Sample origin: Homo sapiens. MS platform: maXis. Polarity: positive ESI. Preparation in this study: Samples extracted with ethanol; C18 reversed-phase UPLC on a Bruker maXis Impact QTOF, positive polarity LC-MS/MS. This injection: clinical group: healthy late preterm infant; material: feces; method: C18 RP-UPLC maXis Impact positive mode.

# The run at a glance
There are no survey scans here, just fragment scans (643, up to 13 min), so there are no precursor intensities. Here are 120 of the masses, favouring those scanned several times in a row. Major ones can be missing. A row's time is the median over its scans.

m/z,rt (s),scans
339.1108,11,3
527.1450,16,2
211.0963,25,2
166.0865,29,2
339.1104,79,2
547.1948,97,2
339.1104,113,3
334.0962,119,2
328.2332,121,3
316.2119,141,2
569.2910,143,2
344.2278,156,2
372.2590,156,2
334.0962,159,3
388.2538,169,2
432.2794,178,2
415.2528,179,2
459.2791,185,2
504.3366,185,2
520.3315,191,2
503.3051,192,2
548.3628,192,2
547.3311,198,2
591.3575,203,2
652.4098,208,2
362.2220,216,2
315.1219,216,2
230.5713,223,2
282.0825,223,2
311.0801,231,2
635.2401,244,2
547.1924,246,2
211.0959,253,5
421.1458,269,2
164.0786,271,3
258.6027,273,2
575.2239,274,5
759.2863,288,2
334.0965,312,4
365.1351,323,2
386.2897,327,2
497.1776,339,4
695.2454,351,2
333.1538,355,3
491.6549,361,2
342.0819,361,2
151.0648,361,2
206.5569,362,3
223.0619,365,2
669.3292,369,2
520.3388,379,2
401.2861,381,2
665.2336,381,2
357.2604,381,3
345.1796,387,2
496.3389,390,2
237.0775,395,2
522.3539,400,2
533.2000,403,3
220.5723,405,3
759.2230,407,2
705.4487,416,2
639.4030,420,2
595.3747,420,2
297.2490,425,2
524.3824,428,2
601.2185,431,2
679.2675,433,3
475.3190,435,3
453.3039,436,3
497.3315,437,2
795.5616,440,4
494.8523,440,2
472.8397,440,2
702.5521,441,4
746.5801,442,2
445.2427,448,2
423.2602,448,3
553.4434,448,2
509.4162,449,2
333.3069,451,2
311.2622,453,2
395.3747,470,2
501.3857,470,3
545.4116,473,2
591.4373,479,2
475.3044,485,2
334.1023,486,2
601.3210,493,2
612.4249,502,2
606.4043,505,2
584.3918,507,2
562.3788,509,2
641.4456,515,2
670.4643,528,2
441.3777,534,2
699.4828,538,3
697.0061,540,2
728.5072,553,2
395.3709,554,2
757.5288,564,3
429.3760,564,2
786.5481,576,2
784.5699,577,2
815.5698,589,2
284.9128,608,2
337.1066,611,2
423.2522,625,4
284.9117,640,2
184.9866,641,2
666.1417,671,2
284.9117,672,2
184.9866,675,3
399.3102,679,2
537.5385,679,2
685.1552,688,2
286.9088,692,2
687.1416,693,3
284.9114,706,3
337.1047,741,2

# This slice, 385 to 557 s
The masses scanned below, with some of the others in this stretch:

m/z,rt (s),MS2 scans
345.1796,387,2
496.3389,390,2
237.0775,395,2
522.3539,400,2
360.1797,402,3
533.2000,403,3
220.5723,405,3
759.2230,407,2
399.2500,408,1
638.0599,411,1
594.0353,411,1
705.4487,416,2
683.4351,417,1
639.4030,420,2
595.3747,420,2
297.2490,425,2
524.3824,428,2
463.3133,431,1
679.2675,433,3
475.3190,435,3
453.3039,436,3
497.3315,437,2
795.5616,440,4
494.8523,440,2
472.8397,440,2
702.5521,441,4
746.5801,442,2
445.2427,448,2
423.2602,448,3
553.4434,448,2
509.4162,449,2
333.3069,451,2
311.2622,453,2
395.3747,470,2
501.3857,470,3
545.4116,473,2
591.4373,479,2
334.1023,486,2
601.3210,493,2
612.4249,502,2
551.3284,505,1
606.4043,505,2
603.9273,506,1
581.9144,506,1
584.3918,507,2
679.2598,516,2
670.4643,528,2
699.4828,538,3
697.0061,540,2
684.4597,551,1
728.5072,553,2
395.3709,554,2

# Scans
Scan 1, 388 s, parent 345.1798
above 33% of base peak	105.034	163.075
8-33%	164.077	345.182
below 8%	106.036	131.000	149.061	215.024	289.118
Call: Ion C15H31NaO5P+, likely [M+Na]+ of C15H31O5P; structure open. (p = 0.73). Likely class: Organic phosphonic acids and derivatives. This scan alone may not settle the call.
Possible structures for C15H31O5P [M+Na]+ (probability): butyl 3-dibutoxyphosphorylpropanoate, CCCCOC(=O)CCP(=O)(OCCCC)OCCCC: 0.33; butyl 2-dibutoxyphosphorylpropanoate, CCCCOC(=O)C(C)P(=O)(OCCCC)OCCCC: 0.05; other: 0.62
Annotated peaks: 345.182: C15H31NaO5P+ (precursor); 163.075: C10H11O2+; 105.034: C7H5O+

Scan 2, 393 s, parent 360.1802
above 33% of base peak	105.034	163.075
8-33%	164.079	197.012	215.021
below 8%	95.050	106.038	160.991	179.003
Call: [M+NH4]+ of C20H22O5; best candidate, uncertain: Di(propylene glycol) dibenzoate, CC(COCC(C)OC(=O)c1ccccc1)OC(=O)c1ccccc1. (p = 0.62). Likely class: Benzene and substituted derivatives.
Possible structures for C20H22O5 [M+NH4]+ (probability): Di(propylene glycol) dibenzoate, CC(COCC(C)OC(=O)c1ccccc1)OC(=O)c1ccccc1: 0.62; 2-(2-benzoyloxypropoxy)propyl benzoate, CC(COC(=O)c1ccccc1)OCC(C)OC(=O)c1ccccc1: 0.14; 2-(1-benzoyloxypropan-2-yloxy)propyl benzoate, CC(COC(=O)c1ccccc1)OC(C)COC(=O)c1ccccc1: 0.06; 3-(3-benzoyloxypropoxy)propyl benzoate, O=C(OCCCOCCCOC(=O)c1ccccc1)c1ccccc1: 0.04; other: 0.14
Annotated peaks: 163.075: C10H11O2+; 105.034: C7H5O+

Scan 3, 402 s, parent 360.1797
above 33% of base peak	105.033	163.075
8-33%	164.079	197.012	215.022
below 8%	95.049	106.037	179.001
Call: [M+NH4]+ of C20H22O5; best candidate, uncertain: Di(propylene glycol) dibenzoate, CC(COCC(C)OC(=O)c1ccccc1)OC(=O)c1ccccc1. (p = 0.62). Likely class: Benzene and substituted derivatives.
Possible structures for C20H22O5 [M+NH4]+ (probability): Di(propylene glycol) dibenzoate, CC(COCC(C)OC(=O)c1ccccc1)OC(=O)c1ccccc1: 0.62; 2-(2-benzoyloxypropoxy)propyl benzoate, CC(COC(=O)c1ccccc1)OCC(C)OC(=O)c1ccccc1: 0.14; 2-(1-benzoyloxypropan-2-yloxy)propyl benzoate, CC(COC(=O)c1ccccc1)OC(C)COC(=O)c1ccccc1: 0.06; 3-(3-benzoyloxypropoxy)propyl benzoate, O=C(OCCCOCCCOC(=O)c1ccccc1)c1ccccc1: 0.04; other: 0.14
Annotated peaks: 163.075: C10H11O2+; 105.033: C7H5O+

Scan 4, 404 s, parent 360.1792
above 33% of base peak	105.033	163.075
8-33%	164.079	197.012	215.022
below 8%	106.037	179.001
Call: [M+NH4]+ of C20H22O5; best candidate, uncertain: Di(propylene glycol) dibenzoate, CC(COCC(C)OC(=O)c1ccccc1)OC(=O)c1ccccc1. (p = 0.62). Likely class: Benzene and substituted derivatives.
Possible structures for C20H22O5 [M+NH4]+ (probability): Di(propylene glycol) dibenzoate, CC(COCC(C)OC(=O)c1ccccc1)OC(=O)c1ccccc1: 0.62; 2-(2-benzoyloxypropoxy)propyl benzoate, CC(COC(=O)c1ccccc1)OCC(C)OC(=O)c1ccccc1: 0.14; 2-(1-benzoyloxypropan-2-yloxy)propyl benzoate, CC(COC(=O)c1ccccc1)OC(C)COC(=O)c1ccccc1: 0.06; 3-(3-benzoyloxypropoxy)propyl benzoate, O=C(OCCCOCCCOC(=O)c1ccccc1)c1ccccc1: 0.04; other: 0.14
Annotated peaks: 163.075: C10H11O2+; 105.033: C7H5O+

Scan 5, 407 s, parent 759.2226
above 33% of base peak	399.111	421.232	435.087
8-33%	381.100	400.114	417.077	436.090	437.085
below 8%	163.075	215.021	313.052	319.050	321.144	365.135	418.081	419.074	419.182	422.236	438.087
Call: Tentative formulas, best first: C27H43N4O19S+ 0.12. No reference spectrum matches.

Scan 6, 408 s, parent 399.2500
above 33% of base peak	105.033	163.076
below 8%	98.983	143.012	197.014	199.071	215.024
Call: [M+H]+ of C18H39O7P; best candidate, uncertain: Tri(butoxyethyl)phosphate, CCCCOCCOP(=O)(OCCOCCCC)OCCOCCCC. (p = 0.70). Likely class: Organic phosphoric acids and derivatives. This scan alone may not settle the call.
Possible structures for C18H39O7P [M+H]+ (probability): Tri(butoxyethyl)phosphate, CCCCOCCOP(=O)(OCCOCCCC)OCCOCCCC: 0.75; tris[1-(2-methylpropoxy)ethyl] phosphate, CC(C)COC(C)OP(=O)(OC(C)OCC(C)C)OC(C)OCC(C)C: 0.03; tris[2-(2-methylpropoxy)ethyl] phosphate, CC(C)COCCOP(=O)(OCCOCC(C)C)OCCOCC(C)C: 0.03; other: 0.19
Annotated peaks: 163.076: C10H11O2+; 105.033: C7H5O+

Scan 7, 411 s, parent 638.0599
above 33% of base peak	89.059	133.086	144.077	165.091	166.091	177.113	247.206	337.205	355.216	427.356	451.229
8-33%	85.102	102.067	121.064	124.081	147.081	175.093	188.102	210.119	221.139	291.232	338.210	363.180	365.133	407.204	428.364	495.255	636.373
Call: Small ions: 133.086 C6H13O3+, 89.059 C4H9O2+, 85.102 C6H13+. Commonly read as 133.086 (polyethylene glycol unit), 89.059 (polyethylene glycol unit), though other structures fit. No formula scored well. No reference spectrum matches.

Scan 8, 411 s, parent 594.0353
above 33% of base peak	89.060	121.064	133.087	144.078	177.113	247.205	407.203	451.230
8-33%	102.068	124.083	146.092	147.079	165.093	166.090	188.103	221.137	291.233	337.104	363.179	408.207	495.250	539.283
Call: Small ions: 146.092 C5H12N3O2+, 89.060 C4H9O2+. Commonly read as 89.060 (polyethylene glycol unit), though other structures fit. No formula scored well. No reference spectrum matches.

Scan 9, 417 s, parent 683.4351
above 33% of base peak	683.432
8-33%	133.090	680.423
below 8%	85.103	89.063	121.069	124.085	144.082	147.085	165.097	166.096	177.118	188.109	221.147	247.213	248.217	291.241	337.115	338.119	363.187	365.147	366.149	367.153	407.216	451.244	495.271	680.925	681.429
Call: Best ion formula, uncertain: C35H64NaO11+. This scan alone may not settle the call.

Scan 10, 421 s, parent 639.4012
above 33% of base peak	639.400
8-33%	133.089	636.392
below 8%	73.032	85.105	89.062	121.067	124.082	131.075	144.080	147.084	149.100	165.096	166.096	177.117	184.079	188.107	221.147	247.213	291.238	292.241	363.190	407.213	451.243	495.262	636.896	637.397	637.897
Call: Small ions: 144.080 C10H10N+. No formula scored well. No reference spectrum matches.

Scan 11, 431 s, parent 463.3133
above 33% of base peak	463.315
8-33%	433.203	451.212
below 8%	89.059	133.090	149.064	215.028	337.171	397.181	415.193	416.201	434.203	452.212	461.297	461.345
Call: Best ion formula, uncertain: C24H44N2NaO5+. Another ion of the same compound would help confirm this.

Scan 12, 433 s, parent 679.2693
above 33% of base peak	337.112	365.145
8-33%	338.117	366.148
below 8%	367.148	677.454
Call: Tentative formulas, best first: C32H43N2O14+ 0.40. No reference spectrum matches.

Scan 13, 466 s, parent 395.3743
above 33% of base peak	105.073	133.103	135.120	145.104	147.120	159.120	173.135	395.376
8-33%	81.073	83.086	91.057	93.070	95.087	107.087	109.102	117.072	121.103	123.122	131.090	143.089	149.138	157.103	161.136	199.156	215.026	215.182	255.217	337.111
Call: Small ions: 93.070 C7H9+, 83.086 C6H11+. No formula scored well. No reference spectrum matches.

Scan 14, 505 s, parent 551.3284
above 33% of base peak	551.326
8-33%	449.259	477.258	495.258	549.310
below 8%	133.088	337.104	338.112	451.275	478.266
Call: Best ion formula, uncertain: C33H44FN2O4+. This scan alone may not settle the call.

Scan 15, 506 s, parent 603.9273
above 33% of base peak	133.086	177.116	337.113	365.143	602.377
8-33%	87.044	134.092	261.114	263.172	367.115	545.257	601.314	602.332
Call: Small ions: 133.086 C6H13O3+, 87.044 C4H7O2+. Commonly read as 133.086 (polyethylene glycol unit), though other structures fit. No formula scored well. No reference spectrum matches.

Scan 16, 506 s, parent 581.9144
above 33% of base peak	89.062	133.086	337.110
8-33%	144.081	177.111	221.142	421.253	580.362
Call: Small ions: 144.081 C10H10N+, 133.086 C6H13O3+. Commonly read as 133.086 (polyethylene glycol unit), though other structures fit. No formula scored well. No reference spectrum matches.

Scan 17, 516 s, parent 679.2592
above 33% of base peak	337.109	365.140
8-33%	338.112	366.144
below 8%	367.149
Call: Tentative formulas, best first: C34H39N4O11+ 0.08. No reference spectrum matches.

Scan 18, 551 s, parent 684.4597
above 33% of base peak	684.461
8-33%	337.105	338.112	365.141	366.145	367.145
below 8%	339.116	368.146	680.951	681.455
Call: Tentative formulas, best first: C37H67NO8P+ 0.11. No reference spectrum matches.

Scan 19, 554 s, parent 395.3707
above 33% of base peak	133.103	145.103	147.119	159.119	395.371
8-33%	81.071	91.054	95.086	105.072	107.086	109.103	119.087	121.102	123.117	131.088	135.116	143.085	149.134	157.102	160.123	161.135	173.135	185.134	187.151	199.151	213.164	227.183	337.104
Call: Small ions: 143.085 C11H11+, 135.116 C10H15+, 123.117 C9H15+, 107.086 C8H11+, 95.086 C7H11+, 91.054 C7H7+. No formula scored well. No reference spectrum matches.

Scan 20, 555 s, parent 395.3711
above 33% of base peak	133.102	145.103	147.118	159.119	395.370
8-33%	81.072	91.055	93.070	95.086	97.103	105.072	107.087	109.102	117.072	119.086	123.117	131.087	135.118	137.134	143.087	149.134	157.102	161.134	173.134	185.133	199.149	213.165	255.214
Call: Small ions: 123.117 C9H15+, 93.070 C7H9+. No formula scored well. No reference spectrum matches.

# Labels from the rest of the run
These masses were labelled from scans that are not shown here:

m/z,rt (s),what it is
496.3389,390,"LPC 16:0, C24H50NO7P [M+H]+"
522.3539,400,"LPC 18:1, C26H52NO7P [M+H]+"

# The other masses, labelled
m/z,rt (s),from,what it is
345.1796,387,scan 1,probably C15H31O5P [M+Na]+
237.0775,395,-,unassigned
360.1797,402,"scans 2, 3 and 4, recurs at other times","tentatively Di(propylene glycol) dibenzoate, C20H22O5 [M+NH4]+, usually a lab contaminant (perhaps background, or a peak's tail)"
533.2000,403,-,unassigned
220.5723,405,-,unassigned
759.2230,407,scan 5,unassigned
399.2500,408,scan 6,"tentatively Tri(butoxyethyl)phosphate, C18H39O7P [M+H]+, usually a lab contaminant"
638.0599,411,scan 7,unassigned
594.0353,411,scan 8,unassigned
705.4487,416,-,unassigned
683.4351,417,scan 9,tentatively C35H64NaO11+
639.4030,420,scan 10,unassigned
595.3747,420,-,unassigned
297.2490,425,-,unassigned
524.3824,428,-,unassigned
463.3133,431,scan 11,tentatively C24H44N2NaO5+
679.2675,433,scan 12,unassigned
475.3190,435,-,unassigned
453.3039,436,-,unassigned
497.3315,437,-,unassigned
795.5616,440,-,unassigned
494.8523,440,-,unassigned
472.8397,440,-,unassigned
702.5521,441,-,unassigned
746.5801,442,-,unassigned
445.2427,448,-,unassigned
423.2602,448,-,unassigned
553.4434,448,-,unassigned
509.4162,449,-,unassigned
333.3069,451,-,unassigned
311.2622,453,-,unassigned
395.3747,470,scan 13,unassigned
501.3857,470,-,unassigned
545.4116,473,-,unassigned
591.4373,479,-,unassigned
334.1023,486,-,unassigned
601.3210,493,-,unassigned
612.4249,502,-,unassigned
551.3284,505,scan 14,tentatively C33H44FN2O4+
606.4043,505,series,"probably an ethoxylated polymer, in a series 44.026 Da apart in neutral mass"
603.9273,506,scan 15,unassigned
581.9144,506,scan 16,unassigned
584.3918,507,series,"probably an ethoxylated polymer, in a series 44.026 Da apart in neutral mass"
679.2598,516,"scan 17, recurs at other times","unassigned (perhaps background, or a peak's tail)"
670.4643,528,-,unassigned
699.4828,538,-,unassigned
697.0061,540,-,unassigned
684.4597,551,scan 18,unassigned
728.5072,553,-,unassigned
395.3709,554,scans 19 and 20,unassigned